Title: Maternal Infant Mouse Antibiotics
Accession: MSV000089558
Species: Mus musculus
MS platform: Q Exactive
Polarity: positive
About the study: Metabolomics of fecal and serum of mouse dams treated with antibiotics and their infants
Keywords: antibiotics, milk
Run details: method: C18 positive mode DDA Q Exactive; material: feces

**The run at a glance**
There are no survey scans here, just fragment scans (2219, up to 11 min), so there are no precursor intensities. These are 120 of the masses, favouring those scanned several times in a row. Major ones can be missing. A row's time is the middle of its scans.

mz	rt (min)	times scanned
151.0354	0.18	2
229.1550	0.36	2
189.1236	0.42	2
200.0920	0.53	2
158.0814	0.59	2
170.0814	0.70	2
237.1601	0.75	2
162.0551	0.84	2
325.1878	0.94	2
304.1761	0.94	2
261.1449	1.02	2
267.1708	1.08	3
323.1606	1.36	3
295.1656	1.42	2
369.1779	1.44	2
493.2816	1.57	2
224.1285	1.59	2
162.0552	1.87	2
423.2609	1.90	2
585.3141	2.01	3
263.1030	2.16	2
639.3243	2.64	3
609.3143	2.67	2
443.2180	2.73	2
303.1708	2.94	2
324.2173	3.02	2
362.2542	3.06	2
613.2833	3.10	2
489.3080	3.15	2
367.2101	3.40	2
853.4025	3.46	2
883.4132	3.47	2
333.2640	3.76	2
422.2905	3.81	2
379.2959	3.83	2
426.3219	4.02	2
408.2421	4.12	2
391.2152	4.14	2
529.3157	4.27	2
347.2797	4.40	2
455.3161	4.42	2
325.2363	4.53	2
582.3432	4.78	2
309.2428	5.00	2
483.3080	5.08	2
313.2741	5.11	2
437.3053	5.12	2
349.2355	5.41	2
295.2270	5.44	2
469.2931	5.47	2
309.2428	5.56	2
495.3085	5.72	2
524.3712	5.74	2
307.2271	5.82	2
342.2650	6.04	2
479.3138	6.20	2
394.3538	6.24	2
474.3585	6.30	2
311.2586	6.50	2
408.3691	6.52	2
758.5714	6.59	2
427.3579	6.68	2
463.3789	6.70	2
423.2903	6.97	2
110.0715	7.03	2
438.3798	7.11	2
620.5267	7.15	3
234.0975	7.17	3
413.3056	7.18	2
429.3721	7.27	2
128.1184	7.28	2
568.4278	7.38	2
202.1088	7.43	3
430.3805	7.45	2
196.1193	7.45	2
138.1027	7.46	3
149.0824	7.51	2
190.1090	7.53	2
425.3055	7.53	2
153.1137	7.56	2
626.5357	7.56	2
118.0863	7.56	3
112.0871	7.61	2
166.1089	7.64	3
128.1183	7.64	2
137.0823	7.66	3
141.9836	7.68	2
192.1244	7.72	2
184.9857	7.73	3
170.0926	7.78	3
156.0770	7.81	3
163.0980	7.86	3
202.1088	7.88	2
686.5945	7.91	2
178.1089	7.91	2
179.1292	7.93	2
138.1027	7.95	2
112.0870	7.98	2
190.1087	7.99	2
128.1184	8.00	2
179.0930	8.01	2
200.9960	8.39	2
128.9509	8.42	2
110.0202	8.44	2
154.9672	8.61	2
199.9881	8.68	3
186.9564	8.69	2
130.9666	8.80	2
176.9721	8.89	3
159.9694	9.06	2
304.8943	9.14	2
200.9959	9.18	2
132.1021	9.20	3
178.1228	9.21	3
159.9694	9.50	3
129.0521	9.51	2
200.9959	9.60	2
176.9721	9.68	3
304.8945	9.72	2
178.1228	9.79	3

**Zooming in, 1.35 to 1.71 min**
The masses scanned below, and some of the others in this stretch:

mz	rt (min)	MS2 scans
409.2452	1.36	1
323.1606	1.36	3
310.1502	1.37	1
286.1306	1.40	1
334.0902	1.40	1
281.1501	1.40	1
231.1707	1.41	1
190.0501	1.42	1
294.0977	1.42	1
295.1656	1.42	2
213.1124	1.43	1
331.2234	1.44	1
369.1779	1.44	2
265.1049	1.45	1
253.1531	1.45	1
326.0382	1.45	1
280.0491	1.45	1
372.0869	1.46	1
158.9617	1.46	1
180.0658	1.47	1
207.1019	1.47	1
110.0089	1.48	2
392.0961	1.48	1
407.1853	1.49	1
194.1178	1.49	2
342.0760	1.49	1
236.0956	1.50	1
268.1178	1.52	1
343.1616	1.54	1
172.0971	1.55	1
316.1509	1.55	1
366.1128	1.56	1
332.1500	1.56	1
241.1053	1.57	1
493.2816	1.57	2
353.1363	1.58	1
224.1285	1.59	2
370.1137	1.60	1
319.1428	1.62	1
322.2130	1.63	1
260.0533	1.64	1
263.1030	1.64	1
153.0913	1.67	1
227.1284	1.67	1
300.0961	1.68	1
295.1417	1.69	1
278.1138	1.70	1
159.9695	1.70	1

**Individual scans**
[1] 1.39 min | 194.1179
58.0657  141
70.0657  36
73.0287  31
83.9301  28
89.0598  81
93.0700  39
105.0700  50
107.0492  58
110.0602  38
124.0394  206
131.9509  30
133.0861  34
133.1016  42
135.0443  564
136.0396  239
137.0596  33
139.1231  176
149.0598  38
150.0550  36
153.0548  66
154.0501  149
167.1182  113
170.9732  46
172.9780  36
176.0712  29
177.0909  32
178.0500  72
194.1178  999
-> Ion C11H16NO2+, likely [M+H]+ of C11H15NO2; structure open. Confidence 0.81.
Fragment ions:
- 194.1178 C11H16NO2+ (precursor)
- 177.0909 C11H13O2+ (loss of NH3)
- 150.0550 C8H8NO2+ (loss of C3H8)
- 149.0598 C9H9O2+ (loss of C2H7N)
- 137.0596 C8H9O2+ (loss of C3H7N)
- 136.0396 C7H6NO2+ (loss of C4H10)
- 135.0443 C8H7O2+ (loss of C3H9N)
- 133.1016 C10H13+ (loss of CH3NO2)
- 124.0394 C6H6NO2+ (loss of C5H10)
- 110.0602 C6H8NO+ (loss of C5H8O)
- 107.0492 C7H7O+ (loss of C4H9NO)
- 105.0700 C8H9+ (loss of C3H7NO2)
- 93.0700 C7H9+
- 73.0287 C3H5O2+
- 70.0657 C4H8N+
- 58.0657 C3H8N+

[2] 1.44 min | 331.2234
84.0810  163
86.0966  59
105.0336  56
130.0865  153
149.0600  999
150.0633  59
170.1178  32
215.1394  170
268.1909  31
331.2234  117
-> Best ion formula, uncertain: C16H31N2O5+. This spectrum alone may not be enough to confirm it. Confidence 0.64.
Structure candidates for C16H30N2O5 [M+H]+, most likely first:
- NC(CCCCNC(=O)CCCCCCCCC(=O)O)C(=O)O (in silico) 0.06
- NCCCCC(NC(=O)CCCCCCCCC(=O)O)C(=O)O (in silico) 0.04
- something else 0.90
Fragment ions:
- 331.2234 C16H31N2O5+ (precursor)
- 215.1394 C10H19N2O3+
- 149.0600 C9H9O2+
- 130.0865 C6H12NO2+
- 105.0336 C7H5O+
- 86.0966 C5H12N+
- 84.0810 C5H10N+

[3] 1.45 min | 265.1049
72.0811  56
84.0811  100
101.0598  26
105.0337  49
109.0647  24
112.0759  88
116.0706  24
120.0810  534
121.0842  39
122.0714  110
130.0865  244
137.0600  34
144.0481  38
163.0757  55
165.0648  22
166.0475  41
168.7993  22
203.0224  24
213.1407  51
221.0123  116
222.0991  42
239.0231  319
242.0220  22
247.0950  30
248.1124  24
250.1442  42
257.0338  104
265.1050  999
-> Fragments with one fitting formula: 137.0600 C8H9O2+, 130.0865 C6H12NO2+, 122.0714 C6H8N3+, 120.0810 C8H10N+, 112.0759 C6H10NO+, 84.0811 C5H10N+, 72.0811 C4H10N+. Often a marker: 120.0810 (phenylalanine immonium), 84.0811 (lysine or pipecolate immonium); isomers are possible.

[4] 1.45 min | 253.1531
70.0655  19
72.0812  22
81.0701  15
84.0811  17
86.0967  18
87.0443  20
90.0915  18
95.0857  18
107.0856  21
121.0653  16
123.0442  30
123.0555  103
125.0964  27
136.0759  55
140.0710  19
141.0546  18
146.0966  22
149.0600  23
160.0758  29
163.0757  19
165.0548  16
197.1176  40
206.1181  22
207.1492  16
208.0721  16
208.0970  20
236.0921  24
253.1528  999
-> Ion C11H22N2NaO3+, likely [M+Na]+ of C11H22N2O3; structure open. This ion alone may not settle the call. Confidence 0.75.
Fragment ions:
- 253.1528 C11H22N2NaO3+ (precursor)
- 197.1176 C11H17O3+
- 146.0966 C10H12N+
- 141.0546 C7H9O3+
- 140.0710 C7H10NO2+
- 136.0759 C8H10NO+
- 125.0964 C8H13O+
- 123.0555 C6H7N2O+
- 123.0442 C7H7O2+
- 121.0653 C8H9O+
- 107.0856 C8H11+
- 95.0857 C7H11+
- 90.0915 C4H12NO+
- 87.0443 C4H7O2+
- 86.0967 C5H12N+
- 84.0811 C5H10N+
- 81.0701 C6H9+
- 72.0812 C4H10N+
- 70.0655 C4H8N+

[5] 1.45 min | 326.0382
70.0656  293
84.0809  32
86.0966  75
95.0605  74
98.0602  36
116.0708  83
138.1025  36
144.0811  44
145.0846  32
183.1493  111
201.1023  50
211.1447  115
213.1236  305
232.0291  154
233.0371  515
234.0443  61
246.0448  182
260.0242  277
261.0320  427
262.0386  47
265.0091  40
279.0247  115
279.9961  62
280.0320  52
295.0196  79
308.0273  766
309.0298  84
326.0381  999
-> [M+H]+ of C11H11N5O3S2, probably Urothion, CSc1c(C(O)CO)sc2nc3nc(N)[nH]c(=O)c3nc12. Confidence 0.75. Likely class: Pteridines and derivatives.
Structure candidates for C11H11N5O3S2 [M+H]+, most likely first:
- Urothion, CSc1c(C(O)CO)sc2nc3nc(N)[nH]c(=O)c3nc12 0.75
- something else 0.25
Fragment ions:
- 326.0381 C11H12N5O3S2+ (precursor)
- 308.0273 C11H10N5O2S2+ (loss of H2O)
- 295.0196 C10H9N5O2S2+•
- 280.0320 C10H10N5OS2+ (loss of CH2O2)
- 279.9961 C9H6N5O2S2+ (loss of C2H6O)
- 279.0247 C10H9N5OS2+•
- 261.0320 C10H7N5O2S+•
- 260.0242 C10H6N5O2S+
- 246.0448 C10H8N5OS+ (loss of CH4O2S)
- 234.0443 C9H8N5OS+ (loss of C2H4O2S)
- 233.0371 C9H7N5OS+•
- 232.0291 C9H6N5OS+ (loss of C2H6O2S)
- 98.0602 C5H8NO+
- 95.0605 C5H7N2+
- 70.0656 C4H8N+

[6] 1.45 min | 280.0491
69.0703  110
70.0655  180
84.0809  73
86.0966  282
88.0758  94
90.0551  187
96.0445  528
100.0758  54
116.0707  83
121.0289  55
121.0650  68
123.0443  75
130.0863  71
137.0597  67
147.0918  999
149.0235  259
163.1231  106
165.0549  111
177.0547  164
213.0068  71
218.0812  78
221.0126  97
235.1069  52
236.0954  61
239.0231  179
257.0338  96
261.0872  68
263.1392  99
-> Fragments with one fitting formula: 147.0918 C9H11N2+, 130.0863 C6H12NO2+, 123.0443 C7H7O2+, 121.0650 C8H9O+, 116.0707 C5H10NO2+, 100.0758 C5H10NO+, 96.0445 C5H6NO+, 90.0551 C3H8NO2+, 88.0758 C4H10NO+, 86.0966 C5H12N+, 84.0809 C5H10N+, 70.0655 C4H8N+, 69.0703 C5H9+. Often a marker: 86.0966 (leucine or isoleucine immonium), 70.0655 (proline immonium); isomers are possible.

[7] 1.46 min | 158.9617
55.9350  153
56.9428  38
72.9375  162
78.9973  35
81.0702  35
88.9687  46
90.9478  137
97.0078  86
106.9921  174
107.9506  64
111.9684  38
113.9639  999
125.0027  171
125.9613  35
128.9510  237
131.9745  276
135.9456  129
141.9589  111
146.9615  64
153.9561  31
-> Likely salt cluster ion. Confidence 0.80.

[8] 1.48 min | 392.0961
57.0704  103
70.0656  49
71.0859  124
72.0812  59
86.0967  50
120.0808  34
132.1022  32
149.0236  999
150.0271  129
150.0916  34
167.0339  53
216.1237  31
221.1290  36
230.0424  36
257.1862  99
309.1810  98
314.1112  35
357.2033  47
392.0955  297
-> Ion C16H19NNaO9+, likely [M+Na]+ of C16H19NO9; structure open. This ion alone may not settle the call. Confidence 0.85.
Fragment ions:
- 392.0955 C16H19NNaO9+ (precursor)
- 167.0339 C8H7O4+
- 149.0236 C8H5O3+
- 86.0967 C5H12N+
- 72.0812 C4H10N+
- 71.0859 C5H11+
- 70.0656 C4H8N+
- 57.0704 C4H9+

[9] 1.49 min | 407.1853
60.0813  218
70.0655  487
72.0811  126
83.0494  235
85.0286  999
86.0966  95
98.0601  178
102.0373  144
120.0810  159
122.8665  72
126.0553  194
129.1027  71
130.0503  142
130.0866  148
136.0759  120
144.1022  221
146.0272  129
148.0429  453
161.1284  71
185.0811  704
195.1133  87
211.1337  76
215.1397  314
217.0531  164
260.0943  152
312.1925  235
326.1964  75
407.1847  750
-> Ranked ion formulas (unconfirmed): C17H31N2O7S+, score 0.59. Under C17H31N2O7S+: fragment formulas: 326.1964 C17H28NO5+, 217.0531 C9H13O4S+, 215.1397 C10H19N2O3+, 211.1337 C12H19O3+, 195.1133 C10H15N2O2+, 185.0811 C9H13O4+, 161.1284 C7H17N2O2+, 148.0429 C5H10NO2S+, 146.0272 C5H8NO2S+, 144.1022 C7H14NO2+, 136.0759 C8H10NO+, 130.0866 C6H12NO2+, 130.0503 C5H8NO3+, 129.1027 C6H13N2O+, 126.0553 C6H8NO2+, 120.0810 C8H10N+, 102.0373 C4H8NS+, 98.0601 C5H8NO+, 86.0966 C5H12N+, 85.0286 C4H5O2+, 83.0494 C5H7O+, 72.0811 C4H10N+, 70.0655 C4H8N+, 60.0813 C3H10N+.

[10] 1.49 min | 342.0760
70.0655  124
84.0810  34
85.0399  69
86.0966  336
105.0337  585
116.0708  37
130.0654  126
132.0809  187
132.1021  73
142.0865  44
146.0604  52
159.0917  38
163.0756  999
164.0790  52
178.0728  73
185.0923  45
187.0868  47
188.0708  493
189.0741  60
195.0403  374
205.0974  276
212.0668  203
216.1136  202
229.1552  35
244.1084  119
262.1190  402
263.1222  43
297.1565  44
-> Level 4: C13H15N3O6S | [M+H]+.
Fragment ions:
- 262.1190 C13H16N3O3+ (loss of SO3)
- 244.1084 C13H14N3O2+ (loss of H2O4S)
- 216.1136 C12H14N3O+
- 212.0668 C8H10N3O4+
- 205.0974 C11H13N2O2+
- 195.0403 C8H7N2O4+
- 188.0708 C11H10NO2+
- 187.0868 C11H11N2O+
- 185.0923 C8H13N2O3+
- 163.0756 C10H11O2+
- 146.0604 C9H8NO+
- 142.0865 C7H12NO2+
- 132.0809 C9H10N+
- 130.0654 C9H8N+
- 105.0337 C7H5O+
- 86.0966 C5H12N+
- 85.0399 C3H5N2O+
- 70.0655 C4H8N+

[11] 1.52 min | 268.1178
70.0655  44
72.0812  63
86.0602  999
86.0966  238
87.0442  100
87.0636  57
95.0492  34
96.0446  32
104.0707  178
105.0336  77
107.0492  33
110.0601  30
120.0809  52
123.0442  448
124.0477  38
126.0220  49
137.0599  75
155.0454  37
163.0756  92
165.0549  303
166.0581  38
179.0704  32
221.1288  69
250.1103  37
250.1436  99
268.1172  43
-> Ion C13H18NO5+, likely [M+H]+ of C13H17NO5; structure open. Confidence 0.95. Likely class: Carboxylic acids and derivatives.
Structure candidates for C13H17NO5 [M+H]+, most likely first:
- O=C(O)CCCNC(=O)CCc1ccc(O)c(O)c1 (in silico) 0.22
- something else 0.78
Fragment ions:
- 268.1172 C13H18NO5+ (precursor)
- 165.0549 C9H9O3+
- 163.0756 C10H11O2+
- 137.0599 C8H9O2+
- 123.0442 C7H7O2+
- 120.0809 C8H10N+
- 105.0336 C7H5O+
- 104.0707 C4H10NO2+
- 87.0442 C4H7O2+
- 86.0966 C5H12N+
- 86.0602 C4H8NO+
- 72.0812 C4H10N+
- 70.0655 C4H8N+

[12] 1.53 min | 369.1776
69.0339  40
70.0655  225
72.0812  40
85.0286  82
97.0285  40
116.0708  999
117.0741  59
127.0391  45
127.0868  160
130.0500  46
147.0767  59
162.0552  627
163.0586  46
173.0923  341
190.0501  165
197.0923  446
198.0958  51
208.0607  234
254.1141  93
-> Best ion formula, uncertain: C16H25N4O6+. Confidence 0.62.
Fragment ions:
- 254.1141 C11H16N3O4+
- 208.0607 C10H10NO4+
- 197.0923 C9H13N2O3+
- 190.0501 C10H8NO3+
- 173.0923 C7H13N2O3+
- 162.0552 C9H8NO2+
- 147.0767 C5H11N2O3+
- 130.0500 C5H8NO3+
- 127.0868 C6H11N2O+
- 127.0391 C6H7O3+
- 116.0708 C5H10NO2+
- 97.0285 C5H5O2+
- 85.0286 C4H5O2+
- 70.0655 C4H8N+
- 69.0339 C4H5O+

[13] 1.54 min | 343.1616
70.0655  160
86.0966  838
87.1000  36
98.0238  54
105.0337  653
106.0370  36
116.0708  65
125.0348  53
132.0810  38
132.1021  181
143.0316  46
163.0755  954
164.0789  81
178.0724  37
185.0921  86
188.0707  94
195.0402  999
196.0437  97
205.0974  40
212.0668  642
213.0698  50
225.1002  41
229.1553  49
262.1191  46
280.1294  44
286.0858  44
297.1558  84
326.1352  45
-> Ion C14H23N4O6+, likely [M+H]+ of C14H22N4O6; structure open. Confidence 0.96. Likely class: Carboxylic acids and derivatives.
Fragment ions:
- 326.1352 C14H20N3O6+ (loss of NH3)
- 297.1558 C13H21N4O4+ (loss of CH2O2)
- 280.1294 C13H18N3O4+ (loss of CH5NO2)
- 262.1191 C13H16N3O3+
- 229.1553 C11H21N2O3+
- 212.0668 C8H10N3O4+
- 195.0402 C8H7N2O4+
- 188.0707 C11H10NO2+
- 185.0921 C8H13N2O3+
- 163.0755 C10H11O2+
- 132.1021 C6H14NO2+
- 125.0348 C5H5N2O2+
- 116.0708 C5H10NO2+
- 105.0337 C7H5O+
- 98.0238 C4H4NO2+
- 86.0966 C5H12N+
- 70.0655 C4H8N+

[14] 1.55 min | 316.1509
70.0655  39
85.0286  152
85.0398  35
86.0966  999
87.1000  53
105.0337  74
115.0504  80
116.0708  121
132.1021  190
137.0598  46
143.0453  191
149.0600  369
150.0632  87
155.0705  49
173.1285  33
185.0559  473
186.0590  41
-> Best ion formula, uncertain: C13H22N3O6+. Confidence 0.70.
Fragment ions:
- 185.0559 C7H9N2O4+
- 155.0705 C8H11O3+
- 149.0600 C9H9O2+
- 143.0453 C5H7N2O3+
- 137.0598 C8H9O2+
- 132.1021 C6H14NO2+
- 116.0708 C5H10NO2+
- 115.0504 C4H7N2O2+
- 105.0337 C7H5O+
- 86.0966 C5H12N+
- 85.0286 C4H5O2+

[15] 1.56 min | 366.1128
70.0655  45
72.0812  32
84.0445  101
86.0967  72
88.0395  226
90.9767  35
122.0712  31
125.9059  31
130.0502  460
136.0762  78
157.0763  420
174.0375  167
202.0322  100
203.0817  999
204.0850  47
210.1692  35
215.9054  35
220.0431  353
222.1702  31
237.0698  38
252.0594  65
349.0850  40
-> Best ion formula, uncertain: C16H20N3O5S+. Confidence 0.66.
Structure candidates for C16H19N3O5S [M+H]+, most likely first:
- CC(=O)NC(CSC(c1c[nH]c2ccccc12)C(N)C(=O)O)C(=O)O (in silico) 0.17
- something else 0.83
Fragment ions:
- 349.0850 C16H17N2O5S+ (loss of NH3)
- 252.0594 C14H10N3S+
- 220.0431 C11H10NO2S+
- 203.0817 C11H11N2O2+
- 202.0322 C11H8NOS+
- 174.0375 C10H8NS+
- 157.0763 C10H9N2+
- 136.0762 C8H10NO+
- 130.0502 C5H8NO3+
- 88.0395 C3H6NO2+
- 86.0967 C5H12N+
- 84.0445 C4H6NO+
- 70.0655 C4H8N+

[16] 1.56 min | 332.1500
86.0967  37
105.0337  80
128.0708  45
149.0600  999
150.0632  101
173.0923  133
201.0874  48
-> [M+NH4]+ of C18H18O5; probably Diethylene glycol dibenzoate, O=C(OCCOCCOC(=O)c1ccccc1)c1ccccc1 or a near isomer. Confidence 0.87. Likely class: Benzene and substituted derivatives.
Structure candidates for C18H18O5 [M+NH4]+, most likely first:
- Diethylene glycol dibenzoate, O=C(OCCOCCOC(=O)c1ccccc1)c1ccccc1 0.48
- something else 0.52
Fragment ions:
- 149.0600 C9H9O2+
- 105.0337 C7H5O+

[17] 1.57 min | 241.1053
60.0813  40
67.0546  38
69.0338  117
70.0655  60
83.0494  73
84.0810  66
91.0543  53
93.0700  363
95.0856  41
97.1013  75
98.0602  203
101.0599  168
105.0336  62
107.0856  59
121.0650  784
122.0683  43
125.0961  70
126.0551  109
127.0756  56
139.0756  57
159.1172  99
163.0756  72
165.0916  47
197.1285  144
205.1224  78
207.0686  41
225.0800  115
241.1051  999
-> Best ion formula, uncertain: C10H18NaO5+. This ion alone may not settle the call. Confidence 0.68.
Fragment ions:
- 241.1051 C10H18NaO5+ (precursor)
- 165.0916 C10H13O2+
- 163.0756 C10H11O2+
- 139.0756 C8H11O2+
- 127.0756 C7H11O2+
- 125.0961 C8H13O+
- 121.0650 C8H9O+
- 107.0856 C8H11+
- 105.0336 C7H5O+
- 101.0599 C5H9O2+
- 97.1013 C7H13+
- 95.0856 C7H11+
- 93.0700 C7H9+
- 91.0543 C7H7+
- 83.0494 C5H7O+
- 69.0338 C4H5O+
- 67.0546 C5H7+

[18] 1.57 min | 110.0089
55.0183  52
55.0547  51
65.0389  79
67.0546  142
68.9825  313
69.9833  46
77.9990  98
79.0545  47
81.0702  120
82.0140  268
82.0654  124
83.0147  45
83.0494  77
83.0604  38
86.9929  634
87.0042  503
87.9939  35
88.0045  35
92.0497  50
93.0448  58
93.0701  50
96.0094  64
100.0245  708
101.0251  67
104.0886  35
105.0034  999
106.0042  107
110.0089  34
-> Probably not a sample metabolite as such: magnesium adduct ion, MgC3H4NO2+. Confidence 0.96.

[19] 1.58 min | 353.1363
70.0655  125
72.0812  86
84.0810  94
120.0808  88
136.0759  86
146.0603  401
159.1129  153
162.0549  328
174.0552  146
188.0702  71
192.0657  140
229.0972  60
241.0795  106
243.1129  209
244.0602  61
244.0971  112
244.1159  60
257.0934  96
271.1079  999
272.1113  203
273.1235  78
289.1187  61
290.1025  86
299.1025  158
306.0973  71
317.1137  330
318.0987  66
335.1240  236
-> Fragments with one fitting formula: 159.1129 C7H15N2O2+, 136.0759 C8H10NO+, 120.0808 C8H10N+, 84.0810 C5H10N+, 72.0812 C4H10N+, 70.0655 C4H8N+.

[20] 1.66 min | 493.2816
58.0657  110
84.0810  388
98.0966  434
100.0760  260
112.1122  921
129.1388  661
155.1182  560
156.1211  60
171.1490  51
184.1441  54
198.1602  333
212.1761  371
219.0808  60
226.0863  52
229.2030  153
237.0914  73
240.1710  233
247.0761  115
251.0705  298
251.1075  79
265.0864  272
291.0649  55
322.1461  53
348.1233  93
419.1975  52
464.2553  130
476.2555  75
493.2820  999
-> Tentatively O=C1C2c3cc(ccc3OC2c2ccc(O)cc2)C2CC(O)=NCCCN1CCCCNCCCN2 or a related isomer (C28H36N4O4, [M+H]+). Confidence 0.52. Likely class: 2-arylbenzofuran flavonoids.
Structure candidates for C28H36N4O4 [M+H]+, most likely first:
- O=C1C2c3cc(ccc3OC2c2ccc(O)cc2)C2CC(O)=NCCCN1CCCCNCCCN2 0.42
- O=C1CC2NCCCNCCCCN(CCCN1)C(=O)C1c3c(cccc32)OC1c1ccc(O)cc1 0.13
- O=C1CC2NCCCNCCCCN(CCCN1)C(=O)C=Cc1ccc(O)c(c1)Oc1ccc2cc1 0.06
- something else 0.39
Fragment ions:
- 493.2820 C28H37N4O4+ (precursor)
- 476.2555 C28H34N3O4+ (loss of NH3)
- 464.2553 C27H34N3O4+ (loss of CH3N)
- 419.1975 C25H27N2O4+ (loss of C3H10N2)
- 348.1233 C21H18NO4+
- 291.0649 C18H11O4+
- 265.0864 C17H13O3+
- 251.1075 C17H15O2+
- 251.0705 C16H11O3+
- 247.0761 C17H11O2+
- 240.1710 C12H22N3O2+
- 237.0914 C16H13O2+
- 229.2030 C11H25N4O+
- 226.0863 C14H12NO2+
- 219.0808 C16H11O+
- 212.1761 C11H22N3O+
- 198.1602 C10H20N3O+
- 184.1441 C9H18N3O+
- 171.1490 C9H19N2O+
- 155.1182 C8H15N2O+
- 129.1388 C7H17N2+
- 112.1122 C7H14N+
- 100.0760 C5H10NO+
- 98.0966 C6H12N+
- 84.0810 C5H10N+
- 58.0657 C3H8N+

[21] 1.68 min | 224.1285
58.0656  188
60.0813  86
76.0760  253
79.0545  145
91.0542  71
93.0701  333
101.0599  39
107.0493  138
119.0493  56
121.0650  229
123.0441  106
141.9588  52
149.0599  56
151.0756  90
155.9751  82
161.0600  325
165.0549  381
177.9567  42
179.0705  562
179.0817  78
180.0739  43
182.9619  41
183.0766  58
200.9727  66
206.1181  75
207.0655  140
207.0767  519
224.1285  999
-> The ion is C12H18NO3+. This scan alone may not settle the call. Confidence 0.91.
Fragment ions:
- 224.1285 C12H18NO3+ (precursor)
- 206.1181 C12H16NO2+ (loss of H2O)
- 179.0705 C10H11O3+ (loss of C2H7N)
- 165.0549 C9H9O3+ (loss of C3H9N)
- 161.0600 C10H9O2+
- 151.0756 C9H11O2+ (loss of C3H7NO)
- 149.0599 C9H9O2+ (loss of C3H9NO)
- 123.0441 C7H7O2+
- 121.0650 C8H9O+
- 119.0493 C8H7O+
- 107.0493 C7H7O+
- 101.0599 C5H9O2+
- 93.0701 C7H9+
- 91.0542 C7H7+
- 79.0545 C6H7+
- 76.0760 C3H10NO+
- 60.0813 C3H10N+
- 58.0656 C3H8N+

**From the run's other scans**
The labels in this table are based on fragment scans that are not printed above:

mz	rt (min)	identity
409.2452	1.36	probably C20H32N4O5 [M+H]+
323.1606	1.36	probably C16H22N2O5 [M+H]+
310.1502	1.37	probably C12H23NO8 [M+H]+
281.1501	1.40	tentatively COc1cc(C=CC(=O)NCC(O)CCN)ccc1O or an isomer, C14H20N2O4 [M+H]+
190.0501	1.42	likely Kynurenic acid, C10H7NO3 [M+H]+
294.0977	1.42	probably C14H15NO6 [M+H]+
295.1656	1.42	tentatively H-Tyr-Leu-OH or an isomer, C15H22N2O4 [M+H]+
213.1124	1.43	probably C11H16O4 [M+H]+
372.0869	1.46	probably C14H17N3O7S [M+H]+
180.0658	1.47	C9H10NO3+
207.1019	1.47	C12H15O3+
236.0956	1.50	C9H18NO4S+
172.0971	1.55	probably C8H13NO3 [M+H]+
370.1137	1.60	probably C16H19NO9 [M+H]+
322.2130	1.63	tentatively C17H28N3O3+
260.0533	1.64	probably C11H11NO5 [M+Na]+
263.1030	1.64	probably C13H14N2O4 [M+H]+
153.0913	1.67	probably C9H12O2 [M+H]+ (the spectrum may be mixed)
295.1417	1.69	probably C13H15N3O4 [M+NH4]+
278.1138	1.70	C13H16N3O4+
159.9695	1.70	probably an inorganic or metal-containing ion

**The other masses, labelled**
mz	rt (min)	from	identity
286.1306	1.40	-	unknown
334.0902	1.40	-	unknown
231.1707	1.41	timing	probably [M+H]+ of the molecule that gives 253.1531 (C11H22N2O3)
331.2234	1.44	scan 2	tentatively C16H31N2O5+
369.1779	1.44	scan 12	tentatively C16H25N4O6+
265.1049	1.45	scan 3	unknown
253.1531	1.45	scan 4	probably C11H22N2O3 [M+Na]+
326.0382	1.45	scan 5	likely Urothion, C11H11N5O3S2 [M+H]+
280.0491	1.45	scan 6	unknown
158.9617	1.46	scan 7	probably a salt cluster ion
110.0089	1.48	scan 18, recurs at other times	probably a magnesium adduct ion (perhaps background, or a peak's tail)
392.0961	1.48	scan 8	probably C16H19NO9 [M+Na]+
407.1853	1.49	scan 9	unknown
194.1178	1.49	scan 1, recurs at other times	probably C11H15NO2 [M+H]+ (perhaps background, or a peak's tail)
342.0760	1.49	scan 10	probably C13H15N3O6S [M+H]+
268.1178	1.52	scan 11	probably C13H17NO5 [M+H]+
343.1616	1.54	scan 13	probably C14H22N4O6 [M+H]+
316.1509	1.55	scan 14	tentatively C13H22N3O6+
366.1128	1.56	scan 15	tentatively C16H20N3O5S+
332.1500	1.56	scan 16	likely Diethylene glycol dibenzoate or an isomer, C18H18O5 [M+NH4]+, usually a lab contaminant
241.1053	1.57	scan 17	tentatively C10H18NaO5+
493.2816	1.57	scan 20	tentatively O=C1C2c3cc(ccc3OC2c2ccc(O)cc2)C2CC(O)=NCCCN1CCCCNCCCN2 or an isomer, C28H36N4O4 [M+H]+
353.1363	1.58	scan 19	unknown
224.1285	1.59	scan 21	probably C12H18NO3+
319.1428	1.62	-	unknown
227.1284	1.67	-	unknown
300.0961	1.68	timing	probably [M+Na]+ of the molecule that gives 295.1417 (C13H15N3O4)

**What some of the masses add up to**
- At 1.45 min, 2 masses probably come from one molecule, C11H22N2O3: 253.1531 [M+Na]+ and 231.1707 [M+H]+.
- At 1.69 min, 2 masses probably come from one molecule, C13H15N3O4: 295.1417 [M+NH4]+ and 300.0961 [M+Na]+.